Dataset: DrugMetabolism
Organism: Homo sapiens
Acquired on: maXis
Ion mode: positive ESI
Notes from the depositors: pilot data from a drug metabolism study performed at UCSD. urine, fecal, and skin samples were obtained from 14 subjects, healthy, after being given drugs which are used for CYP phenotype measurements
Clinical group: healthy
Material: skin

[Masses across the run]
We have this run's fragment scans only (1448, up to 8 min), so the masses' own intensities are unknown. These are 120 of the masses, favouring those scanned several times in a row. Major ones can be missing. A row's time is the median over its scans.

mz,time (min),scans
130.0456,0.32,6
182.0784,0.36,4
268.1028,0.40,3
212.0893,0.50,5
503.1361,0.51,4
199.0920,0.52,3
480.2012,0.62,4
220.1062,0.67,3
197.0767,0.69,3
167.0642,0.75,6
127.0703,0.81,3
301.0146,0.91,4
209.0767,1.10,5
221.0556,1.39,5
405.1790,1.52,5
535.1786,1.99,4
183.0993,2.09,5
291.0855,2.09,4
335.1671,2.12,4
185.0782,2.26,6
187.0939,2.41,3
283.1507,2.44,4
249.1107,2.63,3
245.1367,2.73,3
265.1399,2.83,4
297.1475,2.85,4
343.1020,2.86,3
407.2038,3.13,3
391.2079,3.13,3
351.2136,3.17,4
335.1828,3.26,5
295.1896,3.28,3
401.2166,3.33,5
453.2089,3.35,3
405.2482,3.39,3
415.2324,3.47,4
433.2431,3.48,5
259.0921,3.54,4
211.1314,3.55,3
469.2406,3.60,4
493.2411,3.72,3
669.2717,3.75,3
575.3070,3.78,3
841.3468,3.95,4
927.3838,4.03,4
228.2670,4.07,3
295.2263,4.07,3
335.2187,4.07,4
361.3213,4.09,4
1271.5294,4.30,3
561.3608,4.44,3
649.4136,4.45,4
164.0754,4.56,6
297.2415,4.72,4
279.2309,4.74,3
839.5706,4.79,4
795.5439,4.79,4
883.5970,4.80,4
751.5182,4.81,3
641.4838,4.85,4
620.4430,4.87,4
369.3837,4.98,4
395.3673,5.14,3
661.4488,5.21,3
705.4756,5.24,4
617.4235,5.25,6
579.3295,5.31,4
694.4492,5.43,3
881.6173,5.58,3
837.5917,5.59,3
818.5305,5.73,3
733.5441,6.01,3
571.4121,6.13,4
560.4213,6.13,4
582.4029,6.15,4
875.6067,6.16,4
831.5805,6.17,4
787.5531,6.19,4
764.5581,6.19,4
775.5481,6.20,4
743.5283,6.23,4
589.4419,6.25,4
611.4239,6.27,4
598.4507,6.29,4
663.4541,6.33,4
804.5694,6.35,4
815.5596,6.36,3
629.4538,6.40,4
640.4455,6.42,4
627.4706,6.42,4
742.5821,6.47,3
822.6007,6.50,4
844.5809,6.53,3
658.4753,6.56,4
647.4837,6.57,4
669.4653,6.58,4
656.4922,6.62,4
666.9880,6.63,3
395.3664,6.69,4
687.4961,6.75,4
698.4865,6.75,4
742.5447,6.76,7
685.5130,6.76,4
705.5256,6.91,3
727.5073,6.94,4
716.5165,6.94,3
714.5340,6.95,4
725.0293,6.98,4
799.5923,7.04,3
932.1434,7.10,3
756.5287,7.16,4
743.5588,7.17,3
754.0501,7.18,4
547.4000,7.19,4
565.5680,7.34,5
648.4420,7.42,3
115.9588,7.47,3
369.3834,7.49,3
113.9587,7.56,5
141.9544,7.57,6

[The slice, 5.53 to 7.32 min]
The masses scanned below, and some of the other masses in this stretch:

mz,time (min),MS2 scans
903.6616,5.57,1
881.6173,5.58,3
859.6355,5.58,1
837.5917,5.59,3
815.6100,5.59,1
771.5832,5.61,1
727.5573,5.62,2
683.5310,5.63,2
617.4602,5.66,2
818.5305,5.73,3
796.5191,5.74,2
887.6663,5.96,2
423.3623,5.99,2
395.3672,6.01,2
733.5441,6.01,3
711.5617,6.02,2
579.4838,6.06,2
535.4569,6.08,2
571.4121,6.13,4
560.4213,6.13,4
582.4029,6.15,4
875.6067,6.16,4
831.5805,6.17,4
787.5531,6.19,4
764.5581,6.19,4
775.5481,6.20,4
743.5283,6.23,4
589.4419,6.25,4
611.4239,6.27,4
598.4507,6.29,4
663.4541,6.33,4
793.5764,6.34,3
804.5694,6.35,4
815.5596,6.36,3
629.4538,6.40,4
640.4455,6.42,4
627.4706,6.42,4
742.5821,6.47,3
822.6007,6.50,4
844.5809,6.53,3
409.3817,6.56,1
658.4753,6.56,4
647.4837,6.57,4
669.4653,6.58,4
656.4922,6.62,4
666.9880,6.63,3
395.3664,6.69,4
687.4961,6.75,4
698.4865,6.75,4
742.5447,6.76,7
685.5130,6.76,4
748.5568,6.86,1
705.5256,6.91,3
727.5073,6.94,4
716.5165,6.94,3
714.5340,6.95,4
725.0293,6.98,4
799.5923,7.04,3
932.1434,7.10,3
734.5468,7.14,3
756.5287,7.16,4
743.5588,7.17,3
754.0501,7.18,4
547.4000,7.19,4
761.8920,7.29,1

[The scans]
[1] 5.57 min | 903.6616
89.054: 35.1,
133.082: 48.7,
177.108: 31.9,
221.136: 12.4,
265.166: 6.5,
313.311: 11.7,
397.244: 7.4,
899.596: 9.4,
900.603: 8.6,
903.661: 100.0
C46H95O16+; most likely C46H94O16 as [M+H]+. No structure assigned.

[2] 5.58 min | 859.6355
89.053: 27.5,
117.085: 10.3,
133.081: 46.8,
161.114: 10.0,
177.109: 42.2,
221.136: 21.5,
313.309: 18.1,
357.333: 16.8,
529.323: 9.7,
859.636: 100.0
Best ion formula, uncertain: C44H91O15+. Another ion of the same compound would help confirm this. Confidence 0.87.

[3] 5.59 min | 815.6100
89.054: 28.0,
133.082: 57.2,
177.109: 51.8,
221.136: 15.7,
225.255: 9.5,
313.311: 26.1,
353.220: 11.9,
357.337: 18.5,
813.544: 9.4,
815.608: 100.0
Best ion formula, uncertain: C42H87O14+. A better scan would help confirm this.

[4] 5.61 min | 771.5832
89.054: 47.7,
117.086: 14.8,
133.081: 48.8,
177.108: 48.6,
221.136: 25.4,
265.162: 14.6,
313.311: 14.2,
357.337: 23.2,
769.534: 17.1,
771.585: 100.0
Best ion formula, uncertain: C40H83O13+. Another ion of the same compound would help confirm this.

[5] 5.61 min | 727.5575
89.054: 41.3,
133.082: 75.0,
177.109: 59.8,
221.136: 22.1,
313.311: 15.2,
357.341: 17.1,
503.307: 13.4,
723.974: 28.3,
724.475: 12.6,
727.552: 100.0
Composition C38H79O12+; not identified further. Another ion of the same compound would help confirm this. Some main peaks are unassigned, so the spectrum may be mixed.

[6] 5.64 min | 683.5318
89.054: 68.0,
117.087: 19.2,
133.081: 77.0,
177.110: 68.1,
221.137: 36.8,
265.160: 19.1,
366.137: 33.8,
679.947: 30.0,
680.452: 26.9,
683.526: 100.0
Best ion formula, uncertain: C36H75O11+. A better scan would help confirm this.

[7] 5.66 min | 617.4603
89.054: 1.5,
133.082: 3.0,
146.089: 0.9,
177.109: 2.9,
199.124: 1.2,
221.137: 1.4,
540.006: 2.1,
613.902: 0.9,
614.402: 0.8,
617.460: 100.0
Composition C32H66NaO9+; not identified further. Another ion of the same compound would help confirm this.

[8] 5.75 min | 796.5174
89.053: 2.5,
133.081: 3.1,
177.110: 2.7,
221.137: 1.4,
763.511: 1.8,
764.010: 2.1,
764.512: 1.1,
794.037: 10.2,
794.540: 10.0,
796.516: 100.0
Best ion formula, uncertain: C45H76NNaO7P+. Another ion of the same compound would help confirm this.

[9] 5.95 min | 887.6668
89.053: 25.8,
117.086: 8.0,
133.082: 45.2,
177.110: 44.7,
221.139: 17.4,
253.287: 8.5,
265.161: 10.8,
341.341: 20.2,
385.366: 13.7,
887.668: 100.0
Assigned ions: 341.341 C22H45O2+, 177.110 C8H17O4+. Best ion formula, uncertain: C46H95O15+. Confidence 0.54.

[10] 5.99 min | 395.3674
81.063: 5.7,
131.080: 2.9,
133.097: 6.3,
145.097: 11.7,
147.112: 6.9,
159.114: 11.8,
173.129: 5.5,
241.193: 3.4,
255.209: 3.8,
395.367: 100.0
Best ion formula, uncertain: C29H47+. A better scan would help confirm this.

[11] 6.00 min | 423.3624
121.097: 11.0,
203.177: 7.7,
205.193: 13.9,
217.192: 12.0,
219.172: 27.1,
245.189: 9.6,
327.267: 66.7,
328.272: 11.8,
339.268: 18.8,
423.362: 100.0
Best ion formula, uncertain: C30H47O+. Confidence 0.88.

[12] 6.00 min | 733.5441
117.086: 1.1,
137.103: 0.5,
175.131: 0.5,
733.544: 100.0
Composition C38H78NaO11+; not identified further. Another ion of the same compound would help confirm this.

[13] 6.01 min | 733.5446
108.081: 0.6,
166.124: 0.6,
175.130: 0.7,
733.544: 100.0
Composition C38H78NaO11+; not identified further. Another ion of the same compound would help confirm this.

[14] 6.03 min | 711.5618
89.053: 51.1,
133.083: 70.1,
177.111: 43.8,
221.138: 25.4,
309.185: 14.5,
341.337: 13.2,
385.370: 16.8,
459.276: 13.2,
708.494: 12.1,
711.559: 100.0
Peaks explained: 459.276 C20H43O11+, 341.337 C22H45O2+, 309.185 C21H25O2+. C38H79O11+; most likely C38H78O11 as [M+H]+. No structure assigned.

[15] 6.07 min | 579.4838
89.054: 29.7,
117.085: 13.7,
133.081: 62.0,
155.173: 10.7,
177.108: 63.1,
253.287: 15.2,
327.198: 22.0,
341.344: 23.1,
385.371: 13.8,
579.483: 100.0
Composition C32H67O8+; not identified further. A better scan would help confirm this. Some main peaks are unassigned, so the spectrum may be mixed.

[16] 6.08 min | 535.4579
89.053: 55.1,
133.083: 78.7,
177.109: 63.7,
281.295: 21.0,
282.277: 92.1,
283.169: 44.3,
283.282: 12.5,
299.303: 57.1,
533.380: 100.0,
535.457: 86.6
Best ion formula, uncertain: C30H63O7+. Some main peaks are unassigned, so the spectrum may be mixed.

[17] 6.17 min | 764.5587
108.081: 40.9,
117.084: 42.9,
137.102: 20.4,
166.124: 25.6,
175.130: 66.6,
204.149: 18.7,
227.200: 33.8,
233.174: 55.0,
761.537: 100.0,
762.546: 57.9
Low-mass fragments fit 166.124 C10H16NO+, 108.081 C7H10N+.

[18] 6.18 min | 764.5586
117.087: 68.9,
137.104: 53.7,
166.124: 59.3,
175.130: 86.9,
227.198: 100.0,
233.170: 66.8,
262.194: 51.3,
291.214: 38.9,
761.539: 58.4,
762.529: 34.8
Best ion formula, uncertain: C42H79NNaO9+. Another ion of the same compound would help confirm this.

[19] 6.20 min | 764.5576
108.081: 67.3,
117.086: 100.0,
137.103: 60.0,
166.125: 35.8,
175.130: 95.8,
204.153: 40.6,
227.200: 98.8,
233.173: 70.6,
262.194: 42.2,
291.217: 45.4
Best ion formula, uncertain: C42H79NNaO9+. Another ion of the same compound would help confirm this.

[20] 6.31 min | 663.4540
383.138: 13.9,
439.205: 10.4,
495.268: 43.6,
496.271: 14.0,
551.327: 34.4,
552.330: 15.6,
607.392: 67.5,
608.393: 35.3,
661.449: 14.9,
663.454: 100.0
C42H63O4P, [M+H]+: Tris(2,4-di-tert-butylphenyl)phosphate or an isomer (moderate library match). CC(C)(C)c1ccc(OP(=O)(Oc2ccc(C(C)(C)C)cc2C(C)(C)C)Oc2ccc(C(C)(C)C)cc2C(C)(C)C)c(C(C)(C)C)c1. Compound class: Organic acids and derivatives / Organic phosphoric acids and derivatives.

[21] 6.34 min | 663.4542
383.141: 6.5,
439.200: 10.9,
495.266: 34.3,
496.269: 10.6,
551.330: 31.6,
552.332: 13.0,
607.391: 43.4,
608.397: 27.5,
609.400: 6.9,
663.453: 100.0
Peaks explained: 607.391 C38H56O4P+, 495.266 C30H40O4P+. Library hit: Tris(2,4-di-tert-butylphenyl)phosphate; C42H63O4P; [M+H]+; CC(C)(C)c1ccc(OP(=O)(Oc2ccc(C(C)(C)C)cc2C(C)(C)C)Oc2ccc(C(C)(C)C)cc2C(C)(C)C)c(C(C)(C)C)c1. Isomers are not excluded. Class: Organic acids and derivatives / Organic phosphoric acids and derivatives.

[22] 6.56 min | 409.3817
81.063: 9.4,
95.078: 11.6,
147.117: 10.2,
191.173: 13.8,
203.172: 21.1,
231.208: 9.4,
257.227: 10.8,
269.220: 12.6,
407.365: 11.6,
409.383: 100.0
Best ion formula, uncertain: C30H49+. A better scan would help confirm this.

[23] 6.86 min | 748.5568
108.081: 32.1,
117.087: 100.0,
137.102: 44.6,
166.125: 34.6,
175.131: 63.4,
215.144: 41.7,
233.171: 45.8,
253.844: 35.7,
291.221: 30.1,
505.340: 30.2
Best ion formula, uncertain: C40H78NO11+. The call may need more than this one scan. Some main peaks are unassigned, so the spectrum may be mixed.

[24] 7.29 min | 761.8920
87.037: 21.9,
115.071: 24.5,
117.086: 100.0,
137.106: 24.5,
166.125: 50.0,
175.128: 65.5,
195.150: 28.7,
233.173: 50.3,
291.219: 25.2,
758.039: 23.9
Unassigned.

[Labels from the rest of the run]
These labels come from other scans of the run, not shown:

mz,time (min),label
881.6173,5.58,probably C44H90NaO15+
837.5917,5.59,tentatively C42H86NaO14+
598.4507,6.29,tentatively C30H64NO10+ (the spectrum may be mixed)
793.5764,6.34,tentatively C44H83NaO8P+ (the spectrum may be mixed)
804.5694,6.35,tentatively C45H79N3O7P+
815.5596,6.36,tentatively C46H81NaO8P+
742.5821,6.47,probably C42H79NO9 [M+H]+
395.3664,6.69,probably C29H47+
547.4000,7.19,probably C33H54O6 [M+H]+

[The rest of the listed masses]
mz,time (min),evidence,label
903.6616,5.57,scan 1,probably C46H94O16 [M+H]+
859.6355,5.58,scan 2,tentatively C44H91O15+
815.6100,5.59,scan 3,tentatively C42H87O14+
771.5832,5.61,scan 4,tentatively C40H83O13+
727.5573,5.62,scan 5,probably C38H79O12+ (the spectrum may be mixed)
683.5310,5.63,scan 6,tentatively C36H75O11+
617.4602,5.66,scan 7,probably C32H66NaO9+
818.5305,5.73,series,"likely an ethoxylated polymer, in a series with steps of C2H4O"
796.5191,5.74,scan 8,"tentatively C45H76NNaO7P+, in a PEG-type series, so probably a contaminant"
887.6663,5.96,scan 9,tentatively C46H95O15+
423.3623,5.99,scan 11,tentatively C30H47O+
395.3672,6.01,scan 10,tentatively C29H47+
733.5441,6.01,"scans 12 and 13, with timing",probably [M+Na]+ of the molecule that gives 711.5617 (C38H78O11)
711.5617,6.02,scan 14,probably C38H78O11 [M+H]+
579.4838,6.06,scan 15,probably C32H67O8+ (the spectrum may be mixed)
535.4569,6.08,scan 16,tentatively C30H63O7+ (the spectrum may be mixed)
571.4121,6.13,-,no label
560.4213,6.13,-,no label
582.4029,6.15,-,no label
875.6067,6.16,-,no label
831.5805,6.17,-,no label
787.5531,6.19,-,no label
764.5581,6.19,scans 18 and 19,tentatively C42H79NNaO9+
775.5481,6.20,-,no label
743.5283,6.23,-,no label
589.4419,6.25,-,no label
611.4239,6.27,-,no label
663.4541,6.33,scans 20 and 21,"putatively Tris(2,4-di-tert-butylphenyl)phosphate, C42H63O4P [M+H]+, usually a lab contaminant"
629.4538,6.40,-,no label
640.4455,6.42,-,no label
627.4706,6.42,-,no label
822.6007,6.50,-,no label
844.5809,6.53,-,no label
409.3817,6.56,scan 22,tentatively C30H49+
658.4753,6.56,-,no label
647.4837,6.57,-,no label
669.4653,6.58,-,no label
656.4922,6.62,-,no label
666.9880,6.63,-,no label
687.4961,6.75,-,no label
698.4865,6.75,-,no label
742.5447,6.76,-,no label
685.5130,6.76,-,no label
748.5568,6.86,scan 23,tentatively C40H78NO11+ (the spectrum may be mixed)
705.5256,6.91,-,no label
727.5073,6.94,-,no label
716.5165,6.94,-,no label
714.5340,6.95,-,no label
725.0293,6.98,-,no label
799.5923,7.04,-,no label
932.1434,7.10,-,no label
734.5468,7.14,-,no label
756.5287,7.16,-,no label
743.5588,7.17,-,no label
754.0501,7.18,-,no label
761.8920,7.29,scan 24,no label

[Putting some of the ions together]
- At 6.02 min, 2 masses probably come from one molecule, C38H78O11: 711.5617 [M+H]+ and 733.5441 [M+Na]+.